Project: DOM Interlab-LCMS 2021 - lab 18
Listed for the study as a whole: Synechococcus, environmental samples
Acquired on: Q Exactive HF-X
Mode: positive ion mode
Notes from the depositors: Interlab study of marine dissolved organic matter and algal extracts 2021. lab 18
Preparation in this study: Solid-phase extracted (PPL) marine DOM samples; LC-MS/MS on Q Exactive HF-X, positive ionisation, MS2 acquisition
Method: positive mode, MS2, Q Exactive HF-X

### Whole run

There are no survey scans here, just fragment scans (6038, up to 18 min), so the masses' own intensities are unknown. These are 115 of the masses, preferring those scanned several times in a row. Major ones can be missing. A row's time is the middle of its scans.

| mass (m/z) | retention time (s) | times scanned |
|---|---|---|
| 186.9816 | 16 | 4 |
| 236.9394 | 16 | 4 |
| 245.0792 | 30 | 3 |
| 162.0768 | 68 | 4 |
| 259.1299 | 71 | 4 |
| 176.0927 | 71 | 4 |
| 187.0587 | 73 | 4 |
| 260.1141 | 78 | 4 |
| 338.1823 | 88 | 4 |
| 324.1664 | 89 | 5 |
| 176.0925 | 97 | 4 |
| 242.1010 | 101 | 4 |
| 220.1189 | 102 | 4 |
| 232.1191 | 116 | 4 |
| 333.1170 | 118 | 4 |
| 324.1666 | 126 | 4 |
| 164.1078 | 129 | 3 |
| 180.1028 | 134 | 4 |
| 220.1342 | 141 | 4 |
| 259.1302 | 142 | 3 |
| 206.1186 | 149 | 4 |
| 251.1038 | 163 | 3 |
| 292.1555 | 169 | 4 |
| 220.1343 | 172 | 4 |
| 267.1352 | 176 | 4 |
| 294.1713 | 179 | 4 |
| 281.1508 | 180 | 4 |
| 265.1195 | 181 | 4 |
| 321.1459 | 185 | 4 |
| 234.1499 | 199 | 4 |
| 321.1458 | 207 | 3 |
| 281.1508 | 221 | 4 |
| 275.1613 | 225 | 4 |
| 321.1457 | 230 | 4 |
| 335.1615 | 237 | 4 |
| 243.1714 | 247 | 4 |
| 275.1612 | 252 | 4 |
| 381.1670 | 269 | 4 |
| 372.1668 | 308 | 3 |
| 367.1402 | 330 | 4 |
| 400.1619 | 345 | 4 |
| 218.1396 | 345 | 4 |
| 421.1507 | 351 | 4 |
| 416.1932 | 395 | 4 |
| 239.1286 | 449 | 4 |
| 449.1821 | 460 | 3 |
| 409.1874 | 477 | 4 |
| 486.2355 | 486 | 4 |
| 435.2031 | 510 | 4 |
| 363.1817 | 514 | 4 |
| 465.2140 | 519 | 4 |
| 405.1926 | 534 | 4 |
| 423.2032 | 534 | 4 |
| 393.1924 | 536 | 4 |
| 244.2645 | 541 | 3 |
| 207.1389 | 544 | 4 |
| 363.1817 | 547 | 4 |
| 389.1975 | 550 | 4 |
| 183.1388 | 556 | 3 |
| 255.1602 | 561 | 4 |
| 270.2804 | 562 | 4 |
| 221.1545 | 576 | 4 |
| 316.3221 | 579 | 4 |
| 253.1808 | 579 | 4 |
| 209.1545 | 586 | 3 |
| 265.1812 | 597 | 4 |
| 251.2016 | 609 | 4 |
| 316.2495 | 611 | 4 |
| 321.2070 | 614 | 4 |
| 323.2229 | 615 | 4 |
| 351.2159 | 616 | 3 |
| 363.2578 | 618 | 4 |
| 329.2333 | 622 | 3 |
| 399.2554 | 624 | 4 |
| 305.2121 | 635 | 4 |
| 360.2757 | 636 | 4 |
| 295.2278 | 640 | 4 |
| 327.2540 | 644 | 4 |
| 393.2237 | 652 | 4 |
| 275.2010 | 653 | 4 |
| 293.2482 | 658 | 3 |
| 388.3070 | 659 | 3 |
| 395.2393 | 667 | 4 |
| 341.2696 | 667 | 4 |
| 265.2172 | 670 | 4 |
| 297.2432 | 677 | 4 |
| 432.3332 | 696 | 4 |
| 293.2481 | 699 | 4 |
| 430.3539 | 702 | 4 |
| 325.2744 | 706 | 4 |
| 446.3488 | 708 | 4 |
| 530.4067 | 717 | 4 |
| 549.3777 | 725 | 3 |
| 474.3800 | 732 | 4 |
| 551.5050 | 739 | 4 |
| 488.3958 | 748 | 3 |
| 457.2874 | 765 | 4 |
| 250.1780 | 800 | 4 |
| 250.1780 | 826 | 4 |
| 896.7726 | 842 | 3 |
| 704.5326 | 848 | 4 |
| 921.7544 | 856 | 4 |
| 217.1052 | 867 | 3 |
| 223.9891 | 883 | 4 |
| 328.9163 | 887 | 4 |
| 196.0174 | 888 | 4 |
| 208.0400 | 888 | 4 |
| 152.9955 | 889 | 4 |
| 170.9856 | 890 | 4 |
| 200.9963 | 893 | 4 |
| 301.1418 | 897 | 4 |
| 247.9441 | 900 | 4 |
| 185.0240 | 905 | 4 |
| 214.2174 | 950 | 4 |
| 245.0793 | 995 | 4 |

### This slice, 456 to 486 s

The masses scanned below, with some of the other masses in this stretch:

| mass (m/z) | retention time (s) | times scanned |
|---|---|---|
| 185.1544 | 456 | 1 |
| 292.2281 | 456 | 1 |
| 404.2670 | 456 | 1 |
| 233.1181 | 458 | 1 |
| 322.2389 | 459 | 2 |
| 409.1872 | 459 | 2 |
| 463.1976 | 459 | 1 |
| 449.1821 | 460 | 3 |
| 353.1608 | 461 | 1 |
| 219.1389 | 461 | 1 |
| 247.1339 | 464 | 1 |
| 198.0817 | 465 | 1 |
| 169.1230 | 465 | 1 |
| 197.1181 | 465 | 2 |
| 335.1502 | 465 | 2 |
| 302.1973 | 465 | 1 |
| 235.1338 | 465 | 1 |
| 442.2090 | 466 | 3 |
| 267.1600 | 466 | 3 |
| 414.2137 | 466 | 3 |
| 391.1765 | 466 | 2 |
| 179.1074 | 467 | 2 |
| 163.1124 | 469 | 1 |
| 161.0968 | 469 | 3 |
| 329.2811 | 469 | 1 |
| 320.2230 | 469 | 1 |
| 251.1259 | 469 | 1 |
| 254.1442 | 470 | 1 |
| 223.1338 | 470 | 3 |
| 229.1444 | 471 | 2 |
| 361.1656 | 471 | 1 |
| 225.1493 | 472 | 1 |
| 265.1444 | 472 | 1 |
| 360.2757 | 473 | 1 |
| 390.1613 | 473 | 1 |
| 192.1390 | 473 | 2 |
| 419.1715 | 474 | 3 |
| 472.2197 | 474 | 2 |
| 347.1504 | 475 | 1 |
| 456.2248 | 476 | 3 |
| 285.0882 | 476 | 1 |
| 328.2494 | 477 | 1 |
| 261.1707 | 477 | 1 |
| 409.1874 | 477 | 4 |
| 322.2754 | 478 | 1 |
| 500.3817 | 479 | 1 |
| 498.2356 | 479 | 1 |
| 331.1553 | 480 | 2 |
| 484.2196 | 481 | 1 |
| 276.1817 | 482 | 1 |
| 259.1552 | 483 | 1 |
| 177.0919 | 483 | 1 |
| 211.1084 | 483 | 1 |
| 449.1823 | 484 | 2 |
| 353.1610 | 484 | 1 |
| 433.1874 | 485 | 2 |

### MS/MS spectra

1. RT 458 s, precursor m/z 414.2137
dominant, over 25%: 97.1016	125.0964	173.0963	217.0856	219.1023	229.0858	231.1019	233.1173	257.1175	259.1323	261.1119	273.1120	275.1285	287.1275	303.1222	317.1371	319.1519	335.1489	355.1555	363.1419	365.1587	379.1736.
Best ion formula, uncertain: C20H32NO8+.
Annotated peaks:
m/z 97.1016 C7H13+
m/z 125.0964 C8H13O+
m/z 173.0963 C12H13O+
m/z 217.0856 C13H13O3+
m/z 219.1023 C13H15O3+
m/z 233.1173 C14H17O3+
m/z 287.1275 C17H19O4+
m/z 303.1222 C17H19O5+
m/z 317.1371 C18H21O5+
m/z 335.1489 C18H23O6+
m/z 365.1587 C19H25O7+
m/z 379.1736 C20H27O7+ (loss of H2O + NH3)

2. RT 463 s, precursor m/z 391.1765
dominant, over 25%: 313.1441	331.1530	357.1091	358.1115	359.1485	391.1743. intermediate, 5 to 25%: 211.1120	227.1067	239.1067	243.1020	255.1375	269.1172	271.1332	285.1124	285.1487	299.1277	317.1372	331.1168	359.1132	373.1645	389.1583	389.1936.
Likely formula C21H26O7 ([M+H]+, ion C21H27O7+).
Annotated peaks:
m/z 211.1120 C15H15O+
m/z 227.1067 C15H15O2+
m/z 239.1067 C16H15O2+
m/z 243.1020 C15H15O3+
m/z 255.1375 C17H19O2+
m/z 269.1172 C17H17O3+
m/z 271.1332 C17H19O3+
m/z 285.1124 C17H17O4+
m/z 285.1487 C18H21O3+
m/z 299.1277 C18H19O4+ (loss of C3H8O3)
m/z 313.1441 C19H21O4+ (loss of C2H6O3)
m/z 317.1372 C18H21O5+ (loss of C3H6O2)
m/z 331.1168 C18H19O6+ (loss of C3H8O)
m/z 331.1530 C19H23O5+ (loss of C2H4O2)
m/z 359.1485 C20H23O6+ (loss of CH4O)
m/z 373.1645 C21H25O6+ (loss of H2O)
m/z 391.1743 C21H27O7+ (precursor)
Candidates for C21H26O7 [M+H]+, with the chance of each:
Salvinorin B, COC(=O)C1CC(O)C(=O)C2C1(C)CCC1C(=O)OC(c3ccoc3)CC12C, p=0.21
C=C1CC23CC1(O)CCC2C12CCCC(C(=O)OC)(C(=O)O1)C2C3C(=O)OC, p=0.06
C=C1CC23CC1(O)CCC2C12C=COC(O1)C(C)(C(=O)OC)C2C3C(=O)OC, p=0.04
something else, p=0.69

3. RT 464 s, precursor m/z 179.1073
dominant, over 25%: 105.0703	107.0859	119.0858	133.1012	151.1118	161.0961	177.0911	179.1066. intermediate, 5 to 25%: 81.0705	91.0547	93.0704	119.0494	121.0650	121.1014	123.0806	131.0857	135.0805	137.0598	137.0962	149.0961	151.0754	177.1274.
The ion is C11H15O2+.
Annotated peaks:
m/z 81.0705 C6H9+ (loss of C5H6O2)
m/z 91.0547 C7H7+ (loss of C4H8O2)
m/z 93.0704 C7H9+ (loss of C4H6O2)
m/z 105.0703 C8H9+ (loss of C3H6O2)
m/z 107.0859 C8H11+ (loss of C3H4O2)
m/z 119.0494 C8H7O+ (loss of C3H8O)
m/z 119.0858 C9H11+ (loss of C2H4O2)
m/z 121.0650 C8H9O+ (loss of C3H6O)
m/z 121.1014 C9H13+ (loss of C2H2O2)
m/z 123.0806 C8H11O+ (loss of C3H4O)
m/z 131.0857 C10H11+ (loss of CH4O2)
m/z 133.1012 C10H13+ (loss of CH2O2)
m/z 135.0805 C9H11O+ (loss of C2H4O)
m/z 137.0598 C8H9O2+ (loss of C3H6)
m/z 137.0962 C9H13O+ (loss of C2H2O)
m/z 149.0961 C10H13O+ (loss of CH2O)
m/z 151.0754 C9H11O2+ (loss of C2H4)
m/z 151.1118 C10H15O+ (loss of CO)
m/z 161.0961 C11H13O+ (loss of H2O)
m/z 179.1066 C11H15O2+ (precursor)

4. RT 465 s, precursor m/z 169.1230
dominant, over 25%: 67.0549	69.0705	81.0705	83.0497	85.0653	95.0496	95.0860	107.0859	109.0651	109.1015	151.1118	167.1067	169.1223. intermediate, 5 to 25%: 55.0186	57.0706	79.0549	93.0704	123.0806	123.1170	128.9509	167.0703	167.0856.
The ion is C10H17O2+.
Annotated peaks:
m/z 55.0186 C3H3O+
m/z 57.0706 C4H9+
m/z 67.0549 C5H7+
m/z 69.0705 C5H9+
m/z 79.0549 C6H7+ (loss of C4H10O2)
m/z 81.0705 C6H9+ (loss of C4H8O2)
m/z 83.0497 C5H7O+ (loss of C5H10O)
m/z 85.0653 C5H9O+ (loss of C5H8O)
m/z 93.0704 C7H9+ (loss of C3H8O2)
m/z 95.0496 C6H7O+ (loss of C4H10O)
m/z 95.0860 C7H11+ (loss of C3H6O2)
m/z 107.0859 C8H11+ (loss of C2H6O2)
m/z 109.0651 C7H9O+ (loss of C3H8O)
m/z 109.1015 C8H13+ (loss of C2H4O2)
m/z 123.0806 C8H11O+ (loss of C2H6O)
m/z 123.1170 C9H15+ (loss of CH2O2)
m/z 151.1118 C10H15O+ (loss of H2O)
m/z 169.1223 C10H17O2+ (precursor)

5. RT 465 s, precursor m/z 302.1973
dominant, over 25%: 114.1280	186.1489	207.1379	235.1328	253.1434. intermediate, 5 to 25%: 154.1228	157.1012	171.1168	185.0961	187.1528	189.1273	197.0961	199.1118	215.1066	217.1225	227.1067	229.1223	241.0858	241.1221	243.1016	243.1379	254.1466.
The ion is C15H28NO5+.
Annotated peaks:
m/z 154.1228 C9H16NO+
m/z 157.1012 C12H13+
m/z 171.1168 C13H15+
m/z 185.0961 C13H13O+
m/z 186.1489 C10H20NO2+
m/z 189.1273 C13H17O+
m/z 199.1118 C14H15O+
m/z 207.1379 C13H19O2+
m/z 217.1225 C14H17O2+
m/z 235.1328 C14H19O3+
m/z 253.1434 C14H21O4+

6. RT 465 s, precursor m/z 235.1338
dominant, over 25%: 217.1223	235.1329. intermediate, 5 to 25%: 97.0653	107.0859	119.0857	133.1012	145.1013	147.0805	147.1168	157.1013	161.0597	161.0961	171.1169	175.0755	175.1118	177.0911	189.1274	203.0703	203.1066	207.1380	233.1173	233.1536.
The ion is C14H19O3+.
Annotated peaks:
m/z 97.0653 C6H9O+
m/z 107.0859 C8H11+
m/z 119.0857 C9H11+
m/z 133.1012 C10H13+
m/z 145.1013 C11H13+ (loss of C3H6O3)
m/z 147.0805 C10H11O+ (loss of C4H8O2)
m/z 147.1168 C11H15+ (loss of C3H4O3)
m/z 157.1013 C12H13+ (loss of C2H6O3)
m/z 161.0597 C10H9O2+ (loss of C4H10O)
m/z 161.0961 C11H13O+ (loss of C3H6O2)
m/z 171.1169 C13H15+ (loss of CH2O2 + H2O)
m/z 175.0755 C11H11O2+ (loss of C3H8O)
m/z 175.1118 C12H15O+ (loss of C2H4O2)
m/z 177.0911 C11H13O2+ (loss of C3H6O)
m/z 189.1274 C13H17O+ (loss of CH2O2)
m/z 203.1066 C13H15O2+ (loss of CH4O)
m/z 207.1380 C13H19O2+ (loss of CO)
m/z 217.1223 C14H17O2+ (loss of H2O)
m/z 235.1329 C14H19O3+ (precursor)

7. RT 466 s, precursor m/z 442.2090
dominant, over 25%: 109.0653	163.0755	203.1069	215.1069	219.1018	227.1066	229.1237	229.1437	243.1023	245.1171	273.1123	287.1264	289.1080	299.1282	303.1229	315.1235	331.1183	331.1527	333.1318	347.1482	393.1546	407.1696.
Best ion formula, uncertain: C21H32NO9+.
Annotated peaks:
m/z 109.0653 C7H9O+
m/z 163.0755 C10H11O2+
m/z 203.1069 C13H15O2+
m/z 215.1069 C14H15O2+
m/z 219.1018 C13H15O3+
m/z 227.1066 C15H15O2+
m/z 229.1237 C15H17O2+
m/z 229.1437 C12H21O4+
m/z 243.1023 C15H15O3+
m/z 245.1171 C15H17O3+
m/z 299.1282 C18H19O4+
m/z 315.1235 C18H19O5+
m/z 331.1183 C18H19O6+
m/z 331.1527 C19H23O5+
m/z 347.1482 C19H23O6+
m/z 393.1546 C20H25O8+
m/z 407.1696 C21H27O8+ (loss of H2O + NH3)

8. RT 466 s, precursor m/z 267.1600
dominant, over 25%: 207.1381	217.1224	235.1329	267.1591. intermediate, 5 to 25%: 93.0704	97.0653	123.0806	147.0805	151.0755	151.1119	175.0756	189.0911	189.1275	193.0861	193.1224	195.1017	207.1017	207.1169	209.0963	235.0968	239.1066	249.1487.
Likely formula C15H22O4 ([M+H]+, ion C15H23O4+).
Annotated peaks:
m/z 93.0704 C7H9+
m/z 97.0653 C6H9O+
m/z 123.0806 C8H11O+
m/z 147.0805 C10H11O+
m/z 151.0755 C9H11O2+
m/z 151.1119 C10H15O+
m/z 189.0911 C12H13O2+
m/z 189.1275 C13H17O+ (loss of C2H6O3)
m/z 193.0861 C11H13O3+ (loss of C4H10O)
m/z 193.1224 C12H17O2+ (loss of C3H6O2)
m/z 195.1017 C11H15O3+ (loss of C4H8O)
m/z 207.1017 C12H15O3+ (loss of C3H8O)
m/z 207.1381 C13H19O2+ (loss of C2H4O2)
m/z 217.1224 C14H17O2+
m/z 235.1329 C14H19O3+ (loss of CH4O)
m/z 249.1487 C15H21O3+ (loss of H2O)
m/z 267.1591 C15H23O4+ (precursor)

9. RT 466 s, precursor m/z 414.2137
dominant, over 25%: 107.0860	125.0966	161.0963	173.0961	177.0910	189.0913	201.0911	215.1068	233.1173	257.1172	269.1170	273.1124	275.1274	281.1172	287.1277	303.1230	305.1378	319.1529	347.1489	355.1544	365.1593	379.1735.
Best ion formula, uncertain: C20H32NO8+. This scan alone may not settle the call.
Annotated peaks:
m/z 107.0860 C8H11+
m/z 125.0966 C8H13O+
m/z 161.0963 C11H13O+
m/z 173.0961 C12H13O+
m/z 177.0910 C11H13O2+
m/z 189.0913 C12H13O2+
m/z 201.0911 C13H13O2+
m/z 215.1068 C14H15O2+
m/z 233.1173 C14H17O3+
m/z 269.1170 C17H17O3+
m/z 281.1172 C18H17O3+
m/z 287.1277 C17H19O4+
m/z 303.1230 C17H19O5+
m/z 305.1378 C17H21O5+
m/z 319.1529 C18H23O5+
m/z 347.1489 C19H23O6+
m/z 365.1593 C19H25O7+

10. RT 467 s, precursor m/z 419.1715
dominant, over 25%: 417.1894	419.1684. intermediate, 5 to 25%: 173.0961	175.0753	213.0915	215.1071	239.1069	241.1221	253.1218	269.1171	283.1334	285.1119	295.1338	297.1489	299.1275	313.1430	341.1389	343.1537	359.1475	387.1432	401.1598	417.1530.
The ion is C22H27O8+.
Annotated peaks:
m/z 173.0961 C12H13O+
m/z 175.0753 C11H11O2+
m/z 213.0915 C14H13O2+
m/z 215.1071 C14H15O2+
m/z 239.1069 C16H15O2+
m/z 241.1221 C16H17O2+
m/z 253.1218 C17H17O2+
m/z 269.1171 C17H17O3+
m/z 283.1334 C18H19O3+
m/z 285.1119 C17H17O4+
m/z 295.1338 C19H19O3+
m/z 297.1489 C19H21O3+
m/z 299.1275 C18H19O4+
m/z 313.1430 C19H21O4+
m/z 341.1389 C20H21O5+ (loss of C2H6O3)
m/z 343.1537 C20H23O5+ (loss of C2H4O3)
m/z 359.1475 C20H23O6+ (loss of C2H4O2)
m/z 387.1432 C21H23O7+ (loss of CH4O)
m/z 401.1598 C22H25O7+ (loss of H2O)
m/z 419.1684 C22H27O8+ (precursor)

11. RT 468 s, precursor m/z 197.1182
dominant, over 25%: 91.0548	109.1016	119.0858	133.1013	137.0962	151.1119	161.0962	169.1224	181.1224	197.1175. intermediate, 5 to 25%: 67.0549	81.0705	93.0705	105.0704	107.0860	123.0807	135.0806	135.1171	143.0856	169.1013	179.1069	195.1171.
The ion is C11H17O3+.
Annotated peaks:
m/z 67.0549 C5H7+
m/z 81.0705 C6H9+
m/z 91.0548 C7H7+
m/z 93.0705 C7H9+
m/z 105.0704 C8H9+ (loss of C3H8O3)
m/z 107.0860 C8H11+ (loss of C3H6O3)
m/z 109.1016 C8H13+ (loss of C3H4O3)
m/z 119.0858 C9H11+ (loss of C2H6O3)
m/z 123.0807 C8H11O+ (loss of C3H6O2)
m/z 133.1013 C10H13+ (loss of CH2O2 + H2O)
m/z 135.0806 C9H11O+ (loss of C2H6O2)
m/z 135.1171 C10H15+ (loss of CH2O3)
m/z 137.0962 C9H13O+ (loss of C2H4O2)
m/z 143.0856 C11H11+ (loss of 3 H2O)
m/z 151.1119 C10H15O+ (loss of CH2O2)
m/z 161.0962 C11H13O+ (loss of 2 H2O)
m/z 169.1224 C10H17O2+ (loss of CO)
m/z 179.1069 C11H15O2+ (loss of H2O)
m/z 197.1175 C11H17O3+ (precursor)

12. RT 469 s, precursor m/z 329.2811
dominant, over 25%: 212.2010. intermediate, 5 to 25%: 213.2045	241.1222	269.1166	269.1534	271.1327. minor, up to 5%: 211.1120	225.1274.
The ion is C18H37N2O3+.
Annotated peaks:
m/z 212.2010 C13H26NO+

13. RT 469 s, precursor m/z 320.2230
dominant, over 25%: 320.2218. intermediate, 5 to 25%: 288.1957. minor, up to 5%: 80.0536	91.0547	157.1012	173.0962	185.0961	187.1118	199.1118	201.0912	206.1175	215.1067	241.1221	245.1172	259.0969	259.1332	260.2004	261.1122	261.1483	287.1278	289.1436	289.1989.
The ion is C19H30NO3+.
Annotated peaks:
m/z 91.0547 C7H7+
m/z 157.1012 C12H13+
m/z 173.0962 C12H13O+
m/z 187.1118 C13H15O+
m/z 206.1175 C12H16NO2+
m/z 260.2004 C17H26NO+ (loss of C2H4O2)
m/z 261.1483 C16H21O3+ (loss of C3H9N)
m/z 288.1957 C18H26NO2+ (loss of CH4O)
m/z 320.2218 C19H30NO3+ (precursor)

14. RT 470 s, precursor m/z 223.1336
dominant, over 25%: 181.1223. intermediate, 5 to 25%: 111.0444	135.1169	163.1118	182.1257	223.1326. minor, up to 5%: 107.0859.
The ion is C13H19O3+.
Annotated peaks:
m/z 107.0859 C8H11+
m/z 111.0444 C6H7O2+
m/z 135.1169 C10H15+ (loss of C3H4O3)
m/z 163.1118 C11H15O+ (loss of C2H4O2)
m/z 181.1223 C11H17O2+ (loss of C2H2O)
m/z 223.1326 C13H19O3+ (precursor)

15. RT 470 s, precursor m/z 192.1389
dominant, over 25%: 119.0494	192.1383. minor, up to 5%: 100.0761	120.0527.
Putatively DEET (C12H17NO, [M+H]+): C(=O)(c1cccc(C)c1)N(CC)CC.
Annotated peaks:
m/z 100.0761 C5H10NO+ (*C(=O)N(CC)CC)
m/z 119.0494 C8H7O+ (*C(=O)c1cccc(C)c1)
m/z 192.1383 C12H18NO+ (precursor)

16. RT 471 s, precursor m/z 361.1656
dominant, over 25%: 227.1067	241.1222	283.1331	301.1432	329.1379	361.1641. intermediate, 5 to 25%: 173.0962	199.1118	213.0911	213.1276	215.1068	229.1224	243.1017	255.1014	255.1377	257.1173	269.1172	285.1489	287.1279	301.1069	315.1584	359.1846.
The ion is C20H25O6+.
Annotated peaks:
m/z 173.0962 C12H13O+
m/z 199.1118 C14H15O+
m/z 213.0911 C14H13O2+
m/z 213.1276 C15H17O+
m/z 215.1068 C14H15O2+
m/z 227.1067 C15H15O2+
m/z 229.1224 C15H17O2+
m/z 241.1222 C16H17O2+
m/z 243.1017 C15H15O3+
m/z 255.1014 C16H15O3+
m/z 255.1377 C17H19O2+
m/z 257.1173 C16H17O3+
m/z 269.1172 C17H17O3+ (loss of C3H8O3)
m/z 283.1331 C18H19O3+ (loss of C2H6O3)
m/z 285.1489 C18H21O3+ (loss of C2H4O3)
m/z 287.1279 C17H19O4+ (loss of C3H6O2)
m/z 301.1069 C17H17O5+ (loss of C3H8O)
m/z 301.1432 C18H21O4+ (loss of C2H4O2)
m/z 315.1584 C19H23O4+ (loss of CH2O2)
m/z 329.1379 C19H21O5+ (loss of CH4O)
m/z 361.1641 C20H25O6+ (precursor)

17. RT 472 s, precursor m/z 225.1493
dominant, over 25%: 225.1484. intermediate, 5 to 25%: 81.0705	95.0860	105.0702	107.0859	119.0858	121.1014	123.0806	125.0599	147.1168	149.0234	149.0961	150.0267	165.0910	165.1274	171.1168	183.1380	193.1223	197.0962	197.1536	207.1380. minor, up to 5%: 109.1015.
Likely formula C13H20O3 ([M+H]+, ion C13H21O3+).
Annotated peaks:
m/z 81.0705 C6H9+
m/z 95.0860 C7H11+
m/z 105.0702 C8H9+
m/z 107.0859 C8H11+
m/z 109.1015 C8H13+
m/z 119.0858 C9H11+
m/z 121.1014 C9H13+
m/z 123.0806 C8H11O+
m/z 125.0599 C7H9O2+
m/z 147.1168 C11H15+ (loss of C2H6O3)
m/z 149.0961 C10H13O+ (loss of C3H8O2)
m/z 165.0910 C10H13O2+ (loss of C3H8O)
m/z 165.1274 C11H17O+ (loss of C2H4O2)
m/z 171.1168 C13H15+ (loss of 3 H2O)
m/z 183.1380 C11H19O2+ (loss of C2H2O)
m/z 193.1223 C12H17O2+ (loss of CH4O)
m/z 197.1536 C12H21O2+ (loss of CO)
m/z 207.1380 C13H19O2+ (loss of H2O)
m/z 225.1484 C13H21O3+ (precursor)
Candidates for C13H20O3 [M+H]+, with the chance of each:
Methyl jasmonate, CCC=CCC1C(=O)CCC1CC(=O)OC, p=0.45
something else, p=0.55

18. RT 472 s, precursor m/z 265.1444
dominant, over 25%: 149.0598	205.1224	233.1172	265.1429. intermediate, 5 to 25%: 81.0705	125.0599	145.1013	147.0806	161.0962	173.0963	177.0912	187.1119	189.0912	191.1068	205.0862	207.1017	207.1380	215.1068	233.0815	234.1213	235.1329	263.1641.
The ion is C15H21O4+.
Annotated peaks:
m/z 81.0705 C6H9+
m/z 125.0599 C7H9O2+
m/z 145.1013 C11H13+
m/z 147.0806 C10H11O+
m/z 149.0598 C9H9O2+
m/z 161.0962 C11H13O+
m/z 173.0963 C12H13O+ (loss of C3H8O3)
m/z 177.0912 C11H13O2+ (loss of C4H8O2)
m/z 187.1119 C13H15O+ (loss of C2H6O3)
m/z 189.0912 C12H13O2+ (loss of C3H8O2)
m/z 191.1068 C12H15O2+ (loss of C3H6O2)
m/z 205.0862 C12H13O3+ (loss of C3H8O)
m/z 205.1224 C13H17O2+ (loss of C2H4O2)
m/z 207.1017 C12H15O3+ (loss of C3H6O)
m/z 207.1380 C13H19O2+ (loss of C2H2O2)
m/z 215.1068 C14H15O2+
m/z 233.1172 C14H17O3+ (loss of CH4O)
m/z 235.1329 C14H19O3+ (loss of CH2O)
m/z 265.1429 C15H21O4+ (precursor)

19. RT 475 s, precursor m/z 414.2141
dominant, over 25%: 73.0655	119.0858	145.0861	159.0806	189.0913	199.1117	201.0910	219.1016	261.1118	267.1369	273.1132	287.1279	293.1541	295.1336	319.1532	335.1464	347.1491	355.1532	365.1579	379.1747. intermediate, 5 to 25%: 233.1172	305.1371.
Neutral losses: H2O + NH3 to 379.1747. Low-mass fragments fit 119.0858 C9H11+, 73.0655 C4H9O+. Formula: undetermined. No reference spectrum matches.

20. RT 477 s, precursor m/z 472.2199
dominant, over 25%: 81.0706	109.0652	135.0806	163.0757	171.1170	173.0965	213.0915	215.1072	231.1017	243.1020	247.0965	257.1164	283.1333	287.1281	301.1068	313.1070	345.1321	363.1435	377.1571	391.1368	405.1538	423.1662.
Best ion formula, uncertain: C22H34NO10+. This spectrum alone may not be enough to confirm it.
Annotated peaks:
m/z 81.0706 C6H9+
m/z 109.0652 C7H9O+
m/z 135.0806 C9H11O+
m/z 163.0757 C10H11O2+
m/z 171.1170 C13H15+
m/z 173.0965 C12H13O+
m/z 213.0915 C14H13O2+
m/z 215.1072 C14H15O2+
m/z 231.1017 C14H15O3+
m/z 243.1020 C15H15O3+
m/z 247.0965 C14H15O4+
m/z 257.1164 C16H17O3+
m/z 345.1321 C19H21O6+
m/z 363.1435 C19H23O7+
m/z 405.1538 C21H25O8+
m/z 423.1662 C21H27O9+

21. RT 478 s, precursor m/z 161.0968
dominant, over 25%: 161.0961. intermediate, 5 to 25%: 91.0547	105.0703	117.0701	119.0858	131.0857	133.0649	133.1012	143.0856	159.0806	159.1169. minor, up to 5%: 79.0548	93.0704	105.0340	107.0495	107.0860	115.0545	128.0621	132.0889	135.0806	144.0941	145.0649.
The ion is C11H13O+.
Annotated peaks:
m/z 79.0548 C6H7+ (loss of C5H6O)
m/z 91.0547 C7H7+ (loss of C4H6O)
m/z 93.0704 C7H9+ (loss of C4H4O)
m/z 105.0340 C7H5O+ (loss of C4H8)
m/z 105.0703 C8H9+ (loss of C3H4O)
m/z 107.0495 C7H7O+ (loss of C4H6)
m/z 107.0860 C8H11+ (loss of C3H2O)
m/z 115.0545 C9H7+ (loss of C2H6O)
m/z 117.0701 C9H9+ (loss of C2H4O)
m/z 119.0858 C9H11+ (loss of C2H2O)
m/z 128.0621 C10H8+•
m/z 131.0857 C10H11+ (loss of CH2O)
m/z 133.0649 C9H9O+ (loss of C2H4)
m/z 133.1012 C10H13+ (loss of CO)
m/z 135.0806 C9H11O+ (loss of C2H2)
m/z 143.0856 C11H11+ (loss of H2O)
m/z 145.0649 C10H9O+ (loss of CH4)
m/z 161.0961 C11H13O+ (precursor)

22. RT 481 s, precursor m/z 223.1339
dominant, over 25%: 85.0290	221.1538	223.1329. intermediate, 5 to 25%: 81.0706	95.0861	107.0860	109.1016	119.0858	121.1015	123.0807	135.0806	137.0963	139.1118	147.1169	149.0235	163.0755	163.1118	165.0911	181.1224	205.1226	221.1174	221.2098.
Likely formula C13H18O3 ([M+H]+, ion C13H19O3+).
Annotated peaks:
m/z 81.0706 C6H9+
m/z 85.0290 C4H5O2+
m/z 95.0861 C7H11+
m/z 107.0860 C8H11+
m/z 109.1016 C8H13+
m/z 119.0858 C9H11+
m/z 121.1015 C9H13+
m/z 123.0807 C8H11O+
m/z 135.0806 C9H11O+ (loss of C4H8O2)
m/z 137.0963 C9H13O+ (loss of C4H6O2)
m/z 139.1118 C9H15O+ (loss of C4H4O2)
m/z 147.1169 C11H15+ (loss of C2H4O3)
m/z 163.0755 C10H11O2+ (loss of C3H8O)
m/z 163.1118 C11H15O+ (loss of C2H4O2)
m/z 165.0911 C10H13O2+ (loss of C3H6O)
m/z 181.1224 C11H17O2+ (loss of C2H2O)
m/z 205.1226 C13H17O2+ (loss of H2O)
m/z 223.1329 C13H19O3+ (precursor)

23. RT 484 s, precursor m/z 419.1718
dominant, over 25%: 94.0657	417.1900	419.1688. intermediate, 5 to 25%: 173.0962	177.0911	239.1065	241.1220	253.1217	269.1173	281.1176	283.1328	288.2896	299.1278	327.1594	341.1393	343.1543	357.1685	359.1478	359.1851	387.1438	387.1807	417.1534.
Likely formula C22H26O8 ([M+H]+, ion C22H27O8+).
Annotated peaks:
m/z 173.0962 C12H13O+
m/z 177.0911 C11H13O2+
m/z 239.1065 C16H15O2+
m/z 241.1220 C16H17O2+
m/z 253.1217 C17H17O2+
m/z 269.1173 C17H17O3+
m/z 281.1176 C18H17O3+
m/z 283.1328 C18H19O3+
m/z 299.1278 C18H19O4+
m/z 327.1594 C20H23O4+ (loss of C2H4O4)
m/z 341.1393 C20H21O5+ (loss of C2H6O3)
m/z 343.1543 C20H23O5+ (loss of C2H4O3)
m/z 357.1685 C21H25O5+ (loss of CH2O3)
m/z 359.1478 C20H23O6+ (loss of C2H4O2)
m/z 387.1438 C21H23O7+ (loss of CH4O)
m/z 419.1688 C22H27O8+ (precursor)

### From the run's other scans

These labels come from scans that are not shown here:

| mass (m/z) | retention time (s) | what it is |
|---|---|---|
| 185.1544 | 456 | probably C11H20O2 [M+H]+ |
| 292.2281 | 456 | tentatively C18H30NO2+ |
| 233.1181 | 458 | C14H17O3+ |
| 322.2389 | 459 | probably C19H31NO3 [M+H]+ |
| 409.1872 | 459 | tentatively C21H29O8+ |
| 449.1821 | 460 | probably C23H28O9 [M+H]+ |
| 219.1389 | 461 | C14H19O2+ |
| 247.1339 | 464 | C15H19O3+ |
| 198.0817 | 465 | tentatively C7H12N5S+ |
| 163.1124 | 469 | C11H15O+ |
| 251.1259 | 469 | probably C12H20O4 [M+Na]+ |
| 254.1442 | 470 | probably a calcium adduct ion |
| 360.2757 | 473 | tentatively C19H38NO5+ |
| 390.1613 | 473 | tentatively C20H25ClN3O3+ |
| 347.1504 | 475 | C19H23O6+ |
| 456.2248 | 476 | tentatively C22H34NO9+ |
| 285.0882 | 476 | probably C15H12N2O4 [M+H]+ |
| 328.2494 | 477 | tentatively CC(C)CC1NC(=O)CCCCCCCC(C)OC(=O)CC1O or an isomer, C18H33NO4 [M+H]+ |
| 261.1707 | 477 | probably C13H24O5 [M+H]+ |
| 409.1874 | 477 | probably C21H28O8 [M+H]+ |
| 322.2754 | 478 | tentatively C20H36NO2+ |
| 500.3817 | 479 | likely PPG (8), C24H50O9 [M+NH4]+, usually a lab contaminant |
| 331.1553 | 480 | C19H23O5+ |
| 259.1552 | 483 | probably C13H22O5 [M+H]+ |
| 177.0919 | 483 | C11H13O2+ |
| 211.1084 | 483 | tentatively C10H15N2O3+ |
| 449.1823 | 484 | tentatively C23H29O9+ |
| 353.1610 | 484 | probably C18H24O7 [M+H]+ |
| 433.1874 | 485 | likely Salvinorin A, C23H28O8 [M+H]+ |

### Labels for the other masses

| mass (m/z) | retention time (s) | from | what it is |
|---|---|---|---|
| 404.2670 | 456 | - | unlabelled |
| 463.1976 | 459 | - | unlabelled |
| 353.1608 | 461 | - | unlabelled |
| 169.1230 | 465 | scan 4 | C10H17O2+ |
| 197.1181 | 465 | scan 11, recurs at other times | C11H17O3+ (perhaps background, or a peak's tail) |
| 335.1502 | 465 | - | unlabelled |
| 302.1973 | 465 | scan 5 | C15H28NO5+ |
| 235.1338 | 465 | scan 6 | C14H19O3+ |
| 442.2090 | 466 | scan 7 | tentatively C21H32NO9+ |
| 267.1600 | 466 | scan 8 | probably C15H22O4 [M+H]+ |
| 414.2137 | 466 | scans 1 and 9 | tentatively C20H32NO8+ |
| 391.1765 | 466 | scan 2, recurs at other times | probably C21H26O7 [M+H]+ (perhaps background, or a peak's tail) |
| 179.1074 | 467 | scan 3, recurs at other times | C11H15O2+ (perhaps background, or a peak's tail) |
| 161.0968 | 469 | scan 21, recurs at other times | C11H13O+ (perhaps background, or a peak's tail) |
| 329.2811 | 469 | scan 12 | C18H37N2O3+ |
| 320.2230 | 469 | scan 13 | C19H30NO3+ |
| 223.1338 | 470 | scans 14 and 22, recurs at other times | probably C13H18O3 [M+H]+ (perhaps background, or a peak's tail) |
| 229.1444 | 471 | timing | probably [M+H]+ of the molecule that gives 251.1259 (C12H20O4) |
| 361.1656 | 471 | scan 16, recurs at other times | C20H25O6+ (perhaps background, or a peak's tail) |
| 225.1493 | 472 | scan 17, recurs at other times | probably C13H20O3 [M+H]+ (perhaps background, or a peak's tail) |
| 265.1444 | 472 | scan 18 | C15H21O4+ |
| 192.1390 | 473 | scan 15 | putatively DEET, C12H17NO [M+H]+ |
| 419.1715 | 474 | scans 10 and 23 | probably C22H26O8 [M+H]+ |
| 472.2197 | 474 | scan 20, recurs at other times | tentatively C22H34NO10+ (perhaps background, or a peak's tail) |
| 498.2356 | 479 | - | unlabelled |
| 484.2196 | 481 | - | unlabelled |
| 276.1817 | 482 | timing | probably [M+NH4]+ of the molecule that gives 259.1552 (C13H22O5) |

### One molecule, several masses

- At 469 s, 2 masses probably come from one molecule, C12H20O4: 251.1259 [M+Na]+ and 229.1444 [M+H]+.
- At 483 s, 2 masses probably come from one molecule, C13H22O5: 259.1552 [M+H]+ and 276.1817 [M+NH4]+.